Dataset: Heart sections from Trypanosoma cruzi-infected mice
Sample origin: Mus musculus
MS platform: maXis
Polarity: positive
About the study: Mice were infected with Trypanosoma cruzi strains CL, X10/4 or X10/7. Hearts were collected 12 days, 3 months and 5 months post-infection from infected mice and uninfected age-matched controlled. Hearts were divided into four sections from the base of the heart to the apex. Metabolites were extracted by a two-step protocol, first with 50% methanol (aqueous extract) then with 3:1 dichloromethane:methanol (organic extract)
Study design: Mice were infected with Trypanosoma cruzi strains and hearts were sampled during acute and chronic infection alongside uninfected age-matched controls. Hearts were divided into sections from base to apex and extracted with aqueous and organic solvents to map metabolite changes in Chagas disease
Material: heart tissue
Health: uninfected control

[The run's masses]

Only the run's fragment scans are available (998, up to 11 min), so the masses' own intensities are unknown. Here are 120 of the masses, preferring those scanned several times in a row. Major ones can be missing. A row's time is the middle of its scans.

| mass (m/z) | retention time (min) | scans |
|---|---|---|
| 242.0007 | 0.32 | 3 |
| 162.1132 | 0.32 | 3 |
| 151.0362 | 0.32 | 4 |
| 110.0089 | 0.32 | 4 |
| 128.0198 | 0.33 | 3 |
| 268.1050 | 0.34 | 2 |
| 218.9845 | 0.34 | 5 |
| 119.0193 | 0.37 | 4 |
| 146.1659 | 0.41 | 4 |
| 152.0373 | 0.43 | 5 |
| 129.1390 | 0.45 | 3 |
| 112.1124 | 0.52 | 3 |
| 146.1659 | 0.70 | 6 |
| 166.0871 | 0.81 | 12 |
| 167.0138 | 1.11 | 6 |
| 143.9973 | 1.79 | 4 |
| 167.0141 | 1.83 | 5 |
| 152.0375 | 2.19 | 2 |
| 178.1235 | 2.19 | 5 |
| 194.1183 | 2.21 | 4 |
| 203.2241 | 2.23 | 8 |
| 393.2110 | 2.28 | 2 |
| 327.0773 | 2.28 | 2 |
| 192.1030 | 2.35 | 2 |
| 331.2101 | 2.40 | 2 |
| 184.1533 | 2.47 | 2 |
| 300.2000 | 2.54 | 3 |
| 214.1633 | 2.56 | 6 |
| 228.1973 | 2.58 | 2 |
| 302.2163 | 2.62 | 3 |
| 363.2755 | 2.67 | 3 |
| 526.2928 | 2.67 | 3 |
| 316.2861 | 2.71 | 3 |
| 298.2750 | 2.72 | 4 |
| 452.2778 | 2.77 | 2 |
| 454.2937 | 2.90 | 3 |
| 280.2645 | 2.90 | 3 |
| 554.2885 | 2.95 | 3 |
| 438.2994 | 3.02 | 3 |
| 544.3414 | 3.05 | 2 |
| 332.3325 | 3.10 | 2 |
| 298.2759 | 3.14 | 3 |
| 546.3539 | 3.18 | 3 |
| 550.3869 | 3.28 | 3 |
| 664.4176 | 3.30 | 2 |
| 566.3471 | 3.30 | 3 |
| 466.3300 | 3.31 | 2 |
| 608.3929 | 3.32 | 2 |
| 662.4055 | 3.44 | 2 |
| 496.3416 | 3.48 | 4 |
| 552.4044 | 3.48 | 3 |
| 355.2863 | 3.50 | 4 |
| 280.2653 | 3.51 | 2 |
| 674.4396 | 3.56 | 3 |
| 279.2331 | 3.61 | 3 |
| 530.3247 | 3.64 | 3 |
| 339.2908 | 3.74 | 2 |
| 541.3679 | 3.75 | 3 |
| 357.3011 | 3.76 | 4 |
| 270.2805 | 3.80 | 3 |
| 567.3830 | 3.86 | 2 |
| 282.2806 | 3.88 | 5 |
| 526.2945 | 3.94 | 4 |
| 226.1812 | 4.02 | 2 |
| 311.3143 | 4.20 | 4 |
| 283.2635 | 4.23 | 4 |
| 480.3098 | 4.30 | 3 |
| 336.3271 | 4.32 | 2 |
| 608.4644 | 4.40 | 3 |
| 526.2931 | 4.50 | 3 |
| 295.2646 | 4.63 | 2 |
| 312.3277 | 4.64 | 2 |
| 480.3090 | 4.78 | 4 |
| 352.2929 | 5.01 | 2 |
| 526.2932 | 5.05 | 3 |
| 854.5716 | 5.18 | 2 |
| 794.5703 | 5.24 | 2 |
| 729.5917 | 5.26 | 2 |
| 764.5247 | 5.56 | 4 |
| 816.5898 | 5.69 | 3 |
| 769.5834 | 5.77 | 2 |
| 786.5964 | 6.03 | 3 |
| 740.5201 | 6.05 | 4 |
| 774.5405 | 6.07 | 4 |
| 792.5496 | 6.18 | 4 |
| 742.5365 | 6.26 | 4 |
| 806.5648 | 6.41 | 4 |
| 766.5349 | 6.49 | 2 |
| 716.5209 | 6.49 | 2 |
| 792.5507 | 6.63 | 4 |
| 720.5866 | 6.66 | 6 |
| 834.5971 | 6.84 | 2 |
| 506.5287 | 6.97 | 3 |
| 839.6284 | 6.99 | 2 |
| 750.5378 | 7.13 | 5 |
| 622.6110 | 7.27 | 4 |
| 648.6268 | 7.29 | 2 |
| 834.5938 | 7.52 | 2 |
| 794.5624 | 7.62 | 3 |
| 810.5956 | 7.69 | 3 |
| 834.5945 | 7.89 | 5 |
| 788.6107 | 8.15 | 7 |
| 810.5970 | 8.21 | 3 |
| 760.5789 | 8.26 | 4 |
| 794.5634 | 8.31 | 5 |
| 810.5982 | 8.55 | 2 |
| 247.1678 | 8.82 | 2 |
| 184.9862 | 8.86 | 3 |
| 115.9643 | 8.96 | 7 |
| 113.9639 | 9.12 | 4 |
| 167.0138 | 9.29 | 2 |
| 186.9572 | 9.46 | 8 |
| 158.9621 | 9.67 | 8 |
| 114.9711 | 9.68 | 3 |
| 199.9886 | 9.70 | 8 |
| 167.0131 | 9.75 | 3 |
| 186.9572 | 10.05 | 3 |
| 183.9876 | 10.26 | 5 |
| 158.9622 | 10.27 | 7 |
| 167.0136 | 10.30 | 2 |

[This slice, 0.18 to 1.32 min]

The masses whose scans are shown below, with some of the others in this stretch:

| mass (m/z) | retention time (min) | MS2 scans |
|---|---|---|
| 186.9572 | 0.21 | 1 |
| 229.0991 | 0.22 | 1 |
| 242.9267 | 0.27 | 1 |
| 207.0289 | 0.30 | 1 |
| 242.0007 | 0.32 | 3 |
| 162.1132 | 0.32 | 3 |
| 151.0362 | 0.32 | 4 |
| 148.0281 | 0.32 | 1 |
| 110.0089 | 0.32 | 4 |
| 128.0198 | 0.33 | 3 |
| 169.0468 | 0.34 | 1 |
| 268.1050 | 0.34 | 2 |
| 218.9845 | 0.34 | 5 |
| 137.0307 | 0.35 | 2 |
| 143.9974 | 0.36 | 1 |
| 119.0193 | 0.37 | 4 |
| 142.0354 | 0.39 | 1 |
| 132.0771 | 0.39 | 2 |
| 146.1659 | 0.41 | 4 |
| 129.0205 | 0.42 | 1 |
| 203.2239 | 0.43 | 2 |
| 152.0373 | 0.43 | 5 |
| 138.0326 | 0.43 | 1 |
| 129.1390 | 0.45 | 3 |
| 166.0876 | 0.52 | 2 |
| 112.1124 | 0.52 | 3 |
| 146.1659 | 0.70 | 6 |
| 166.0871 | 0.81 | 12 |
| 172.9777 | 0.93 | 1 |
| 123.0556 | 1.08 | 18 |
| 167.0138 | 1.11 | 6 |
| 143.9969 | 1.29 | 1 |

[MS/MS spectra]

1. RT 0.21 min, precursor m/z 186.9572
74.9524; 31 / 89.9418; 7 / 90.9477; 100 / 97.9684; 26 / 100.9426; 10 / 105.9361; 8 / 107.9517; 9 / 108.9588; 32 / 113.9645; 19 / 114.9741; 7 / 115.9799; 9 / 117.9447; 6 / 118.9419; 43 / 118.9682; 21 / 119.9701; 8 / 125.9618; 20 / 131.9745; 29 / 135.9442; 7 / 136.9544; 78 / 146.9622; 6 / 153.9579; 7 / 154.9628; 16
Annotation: Reads as inorganic or metal-containing ion.

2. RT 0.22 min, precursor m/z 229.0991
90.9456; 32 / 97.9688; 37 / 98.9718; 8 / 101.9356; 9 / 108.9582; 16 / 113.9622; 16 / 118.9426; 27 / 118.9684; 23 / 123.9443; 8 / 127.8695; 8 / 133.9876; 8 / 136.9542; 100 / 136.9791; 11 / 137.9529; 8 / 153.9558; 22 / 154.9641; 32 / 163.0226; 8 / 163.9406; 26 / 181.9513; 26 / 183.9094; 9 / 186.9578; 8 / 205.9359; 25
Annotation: Reads as inorganic or metal-containing ion. A better scan would help confirm this.

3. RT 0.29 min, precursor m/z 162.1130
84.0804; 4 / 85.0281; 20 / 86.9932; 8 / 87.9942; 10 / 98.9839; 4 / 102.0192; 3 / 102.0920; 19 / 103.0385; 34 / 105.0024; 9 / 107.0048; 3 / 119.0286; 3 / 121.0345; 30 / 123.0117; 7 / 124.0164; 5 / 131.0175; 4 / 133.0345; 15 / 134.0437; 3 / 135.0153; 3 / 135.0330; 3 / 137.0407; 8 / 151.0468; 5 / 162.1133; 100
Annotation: Composition C7H16NO3+; not identified further.

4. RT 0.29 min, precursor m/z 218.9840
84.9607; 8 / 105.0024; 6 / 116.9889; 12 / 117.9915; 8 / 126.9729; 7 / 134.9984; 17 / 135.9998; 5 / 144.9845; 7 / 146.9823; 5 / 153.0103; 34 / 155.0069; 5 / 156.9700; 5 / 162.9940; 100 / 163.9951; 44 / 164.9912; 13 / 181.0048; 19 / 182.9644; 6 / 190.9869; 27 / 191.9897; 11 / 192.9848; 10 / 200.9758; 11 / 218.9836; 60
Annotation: Ion formula probably C11H4ClO3+.
Annotated peaks: 134.9984 C8H4Cl+ (C3O3 lost); 162.9940 C9H4ClO+ (C2O2 lost); 218.9836 C11H4ClO3+ (precursor)

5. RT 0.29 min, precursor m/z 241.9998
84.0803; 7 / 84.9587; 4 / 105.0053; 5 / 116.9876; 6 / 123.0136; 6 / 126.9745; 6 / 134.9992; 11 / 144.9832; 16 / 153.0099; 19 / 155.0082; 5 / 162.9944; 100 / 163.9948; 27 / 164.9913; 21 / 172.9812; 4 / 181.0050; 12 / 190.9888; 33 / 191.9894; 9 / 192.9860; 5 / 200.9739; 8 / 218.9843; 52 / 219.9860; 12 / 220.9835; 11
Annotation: Reads as inorganic or metal-containing ion. A better scan would help confirm this.

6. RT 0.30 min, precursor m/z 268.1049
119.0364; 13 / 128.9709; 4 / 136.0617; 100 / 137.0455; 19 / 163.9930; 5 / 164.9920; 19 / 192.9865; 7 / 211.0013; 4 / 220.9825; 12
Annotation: Likely Adenosine, Nc1ncnc2c1ncn2C1OC(CO)C(O)C1O (C10H13N5O4, [M+H]+). Class: Purine nucleosides.
Possible structures for C10H13N5O4 [M+H]+ (probability): Adenosine, Nc1ncnc2c1ncn2C1OC(CO)C(O)C1O, p=0.79; not listed, p=0.21
Annotated peaks: 136.0617 C5H6N5+ protonated adenine; 137.0455 C5H5N4O+

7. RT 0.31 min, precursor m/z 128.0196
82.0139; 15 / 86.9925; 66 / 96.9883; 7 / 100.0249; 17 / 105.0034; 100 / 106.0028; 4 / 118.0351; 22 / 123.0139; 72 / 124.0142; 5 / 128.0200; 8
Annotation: Likely magnesium adduct ion: MgC3H6NO3+. A better scan would help confirm this.

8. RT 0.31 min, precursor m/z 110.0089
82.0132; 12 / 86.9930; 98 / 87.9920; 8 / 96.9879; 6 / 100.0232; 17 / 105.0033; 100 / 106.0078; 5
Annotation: Likely magnesium adduct ion: MgC3H4NO2+. A better scan would help confirm this.

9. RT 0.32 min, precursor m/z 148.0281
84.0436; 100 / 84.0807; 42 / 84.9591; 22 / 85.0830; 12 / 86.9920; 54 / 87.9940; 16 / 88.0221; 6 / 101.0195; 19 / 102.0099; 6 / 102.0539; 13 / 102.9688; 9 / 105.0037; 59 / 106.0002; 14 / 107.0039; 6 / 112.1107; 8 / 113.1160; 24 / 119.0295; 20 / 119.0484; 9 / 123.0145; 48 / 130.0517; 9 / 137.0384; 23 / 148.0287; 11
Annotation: Fragments with one fitting formula: 102.0539 C4H8NO2+. No confident formula. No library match.

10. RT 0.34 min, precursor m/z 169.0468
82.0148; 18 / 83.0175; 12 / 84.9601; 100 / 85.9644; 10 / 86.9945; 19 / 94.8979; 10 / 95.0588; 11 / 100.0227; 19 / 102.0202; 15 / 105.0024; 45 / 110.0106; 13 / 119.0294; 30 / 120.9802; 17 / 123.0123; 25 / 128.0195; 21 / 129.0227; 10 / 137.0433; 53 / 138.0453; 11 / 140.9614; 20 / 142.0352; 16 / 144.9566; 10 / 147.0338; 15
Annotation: Mass differences fit HCN to 142.0352. No confident formula. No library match.

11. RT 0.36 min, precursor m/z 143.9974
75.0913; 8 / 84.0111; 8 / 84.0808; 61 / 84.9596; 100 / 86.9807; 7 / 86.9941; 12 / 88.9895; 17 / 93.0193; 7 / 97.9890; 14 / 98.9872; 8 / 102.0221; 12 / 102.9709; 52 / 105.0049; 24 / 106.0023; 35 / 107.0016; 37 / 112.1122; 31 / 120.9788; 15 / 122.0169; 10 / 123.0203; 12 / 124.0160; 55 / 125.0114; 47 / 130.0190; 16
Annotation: Reads as inorganic or metal-containing ion. A better scan would help confirm this.

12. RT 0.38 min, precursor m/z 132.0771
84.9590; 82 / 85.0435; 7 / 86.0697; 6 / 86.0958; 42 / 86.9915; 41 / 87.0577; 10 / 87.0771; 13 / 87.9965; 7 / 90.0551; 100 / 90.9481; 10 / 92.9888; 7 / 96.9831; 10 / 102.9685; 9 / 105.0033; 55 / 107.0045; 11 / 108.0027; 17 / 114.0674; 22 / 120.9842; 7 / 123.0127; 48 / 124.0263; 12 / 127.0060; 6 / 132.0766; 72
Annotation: Composition C4H10N3O2+; not identified further. A better scan would help confirm this. Much of the strong signal is not assigned to this ion.

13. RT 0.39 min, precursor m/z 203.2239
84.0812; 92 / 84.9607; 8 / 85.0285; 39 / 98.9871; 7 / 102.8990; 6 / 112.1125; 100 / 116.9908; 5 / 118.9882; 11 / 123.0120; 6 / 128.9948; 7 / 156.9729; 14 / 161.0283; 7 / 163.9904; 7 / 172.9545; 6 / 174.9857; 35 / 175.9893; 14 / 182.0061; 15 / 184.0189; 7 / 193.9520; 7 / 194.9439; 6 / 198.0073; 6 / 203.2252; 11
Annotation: Ion formula probably C10H27N4+. Much of the strong signal is not assigned to this ion.

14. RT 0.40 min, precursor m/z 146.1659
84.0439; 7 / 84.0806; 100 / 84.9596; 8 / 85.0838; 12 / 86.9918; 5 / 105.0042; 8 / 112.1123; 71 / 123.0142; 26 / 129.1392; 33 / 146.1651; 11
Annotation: Composition C7H20N3+; not identified further. A better scan would help confirm this. Much of the strong signal is not assigned to this ion.

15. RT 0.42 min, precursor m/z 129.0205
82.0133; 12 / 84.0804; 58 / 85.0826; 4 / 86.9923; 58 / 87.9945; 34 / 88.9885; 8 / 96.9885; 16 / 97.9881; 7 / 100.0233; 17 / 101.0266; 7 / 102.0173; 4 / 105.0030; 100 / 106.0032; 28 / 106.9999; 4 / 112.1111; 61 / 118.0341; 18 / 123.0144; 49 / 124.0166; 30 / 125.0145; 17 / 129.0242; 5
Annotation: No confident formula. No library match.

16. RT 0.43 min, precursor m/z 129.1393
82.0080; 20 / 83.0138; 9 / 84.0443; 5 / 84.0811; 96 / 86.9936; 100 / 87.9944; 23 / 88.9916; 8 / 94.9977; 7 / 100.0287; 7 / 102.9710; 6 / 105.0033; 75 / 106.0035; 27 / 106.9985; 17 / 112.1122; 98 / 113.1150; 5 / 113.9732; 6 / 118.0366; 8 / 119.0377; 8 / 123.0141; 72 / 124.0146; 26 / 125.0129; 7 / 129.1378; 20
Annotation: Ion formula probably C7H17N2+. Much of the strong signal is not assigned to this ion.

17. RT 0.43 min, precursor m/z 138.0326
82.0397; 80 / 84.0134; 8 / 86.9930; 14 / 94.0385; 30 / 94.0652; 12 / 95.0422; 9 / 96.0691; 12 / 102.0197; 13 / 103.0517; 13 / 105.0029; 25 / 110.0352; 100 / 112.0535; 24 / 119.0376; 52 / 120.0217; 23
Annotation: Mass differences fit H2O to 120.0217. No confident formula. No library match.

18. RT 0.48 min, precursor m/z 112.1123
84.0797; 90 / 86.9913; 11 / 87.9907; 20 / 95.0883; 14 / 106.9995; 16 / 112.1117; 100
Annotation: Ion C7H14N+, likely [M+H]+ of C7H13N; structure open.
Annotated peaks: 84.0797 C5H10N+ (C2H4 lost); 112.1117 C7H14N+ (precursor)

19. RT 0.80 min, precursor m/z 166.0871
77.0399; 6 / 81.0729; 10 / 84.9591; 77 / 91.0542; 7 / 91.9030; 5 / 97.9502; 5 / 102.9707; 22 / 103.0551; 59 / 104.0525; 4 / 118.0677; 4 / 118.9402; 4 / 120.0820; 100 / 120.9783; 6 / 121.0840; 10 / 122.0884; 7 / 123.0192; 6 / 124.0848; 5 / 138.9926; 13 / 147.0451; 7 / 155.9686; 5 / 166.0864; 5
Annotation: Likely Phenylalanine, NC(Cc1ccccc1)C(=O)O (C9H11NO2, [M+H]+). A better scan would help confirm this.
Possible structures for C9H11NO2 [M+H]+ (probability): Phenylalanine, NC(Cc1ccccc1)C(=O)O, p=0.79; not listed, p=0.21
Annotated peaks: 77.0399 C6H5+ phenyl; 91.0542 C7H7+ benzyl/tropylium; 103.0551 C8H7+ (CH5NO2 lost); 120.0820 C8H10N+ phenylalanine immonium; 166.0864 C9H12NO2+ (precursor)

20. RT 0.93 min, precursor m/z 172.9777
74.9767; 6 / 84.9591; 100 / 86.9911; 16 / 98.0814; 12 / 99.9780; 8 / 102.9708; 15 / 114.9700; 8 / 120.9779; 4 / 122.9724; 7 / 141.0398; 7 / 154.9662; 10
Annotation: Reads as inorganic or metal-containing ion.

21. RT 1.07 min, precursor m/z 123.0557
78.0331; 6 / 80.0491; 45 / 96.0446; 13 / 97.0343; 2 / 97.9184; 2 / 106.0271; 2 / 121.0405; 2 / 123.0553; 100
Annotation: Likely Nicotinamide, NC(=O)c1cccnc1 (C6H6N2O, [M+H]+). Class: Pyridines and derivatives.
Possible structures for C6H6N2O [M+H]+ (probability): Nicotinamide, NC(=O)c1cccnc1, p=0.89; not listed, p=0.11
Annotated peaks: 78.0331 C5H4N+ (CH3NO lost); 80.0491 C5H6N+ (HNCO lost); 96.0446 C5H6NO+ (HCN lost); 106.0271 C6H4NO+ (NH3 lost); 123.0553 C6H7N2O+ (precursor)

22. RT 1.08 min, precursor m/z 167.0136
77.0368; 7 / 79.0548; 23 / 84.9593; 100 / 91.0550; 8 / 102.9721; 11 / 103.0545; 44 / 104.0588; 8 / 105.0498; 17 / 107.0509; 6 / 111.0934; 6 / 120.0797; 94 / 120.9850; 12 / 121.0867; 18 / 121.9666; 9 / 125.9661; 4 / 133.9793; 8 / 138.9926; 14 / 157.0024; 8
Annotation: Likely calcium adduct ion: CaC5H7N2O2+. A better scan would help confirm this.

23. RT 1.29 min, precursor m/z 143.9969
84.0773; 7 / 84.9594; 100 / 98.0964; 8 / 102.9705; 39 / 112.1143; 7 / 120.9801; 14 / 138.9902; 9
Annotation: Reads as inorganic or metal-containing ion.

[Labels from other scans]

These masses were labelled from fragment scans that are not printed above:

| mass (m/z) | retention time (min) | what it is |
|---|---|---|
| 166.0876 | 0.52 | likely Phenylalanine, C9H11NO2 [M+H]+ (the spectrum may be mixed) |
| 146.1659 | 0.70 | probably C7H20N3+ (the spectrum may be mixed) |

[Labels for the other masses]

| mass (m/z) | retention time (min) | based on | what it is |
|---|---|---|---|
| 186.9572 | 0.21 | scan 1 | probably an inorganic or metal-containing ion |
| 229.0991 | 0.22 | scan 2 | probably an inorganic or metal-containing ion |
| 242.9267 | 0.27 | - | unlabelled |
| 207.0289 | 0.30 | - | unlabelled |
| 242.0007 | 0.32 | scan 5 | probably an inorganic or metal-containing ion |
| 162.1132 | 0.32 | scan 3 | probably C7H16NO3+ |
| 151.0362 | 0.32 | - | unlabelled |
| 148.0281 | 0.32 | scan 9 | unlabelled |
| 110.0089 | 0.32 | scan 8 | probably a magnesium adduct ion |
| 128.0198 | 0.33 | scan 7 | probably a magnesium adduct ion |
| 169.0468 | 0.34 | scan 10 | unlabelled |
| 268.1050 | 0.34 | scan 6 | likely Adenosine, C10H13N5O4 [M+H]+ |
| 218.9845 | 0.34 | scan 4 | tentatively C11H4ClO3+ |
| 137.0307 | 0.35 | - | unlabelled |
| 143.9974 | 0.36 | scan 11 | probably an inorganic or metal-containing ion |
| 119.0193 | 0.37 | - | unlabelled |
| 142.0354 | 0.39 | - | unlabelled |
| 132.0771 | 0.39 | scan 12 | probably C4H10N3O2+ (the spectrum may be mixed) |
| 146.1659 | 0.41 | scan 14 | probably C7H20N3+ (the spectrum may be mixed) |
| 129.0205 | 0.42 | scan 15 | unlabelled |
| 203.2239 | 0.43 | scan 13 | tentatively C10H27N4+ (the spectrum may be mixed) |
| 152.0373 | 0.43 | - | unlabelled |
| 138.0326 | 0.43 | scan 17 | unlabelled |
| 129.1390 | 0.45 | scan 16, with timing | probably [M+NH4]+ of the molecule that gives 112.1124 (C7H13N) |
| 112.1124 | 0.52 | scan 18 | probably C7H13N [M+H]+ |
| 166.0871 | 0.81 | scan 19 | likely Phenylalanine, C9H11NO2 [M+H]+ |
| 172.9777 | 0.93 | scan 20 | probably an inorganic or metal-containing ion |
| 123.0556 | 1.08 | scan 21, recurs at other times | likely Nicotinamide, C6H6N2O [M+H]+ (perhaps background, or a peak's tail) |
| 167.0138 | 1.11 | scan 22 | probably a calcium adduct ion |
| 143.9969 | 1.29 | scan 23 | probably an inorganic or metal-containing ion |

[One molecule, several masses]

- At 0.52 min, 2 masses probably come from one molecule, C7H13N: 112.1124 [M+H]+ and 129.1390 [M+NH4]+.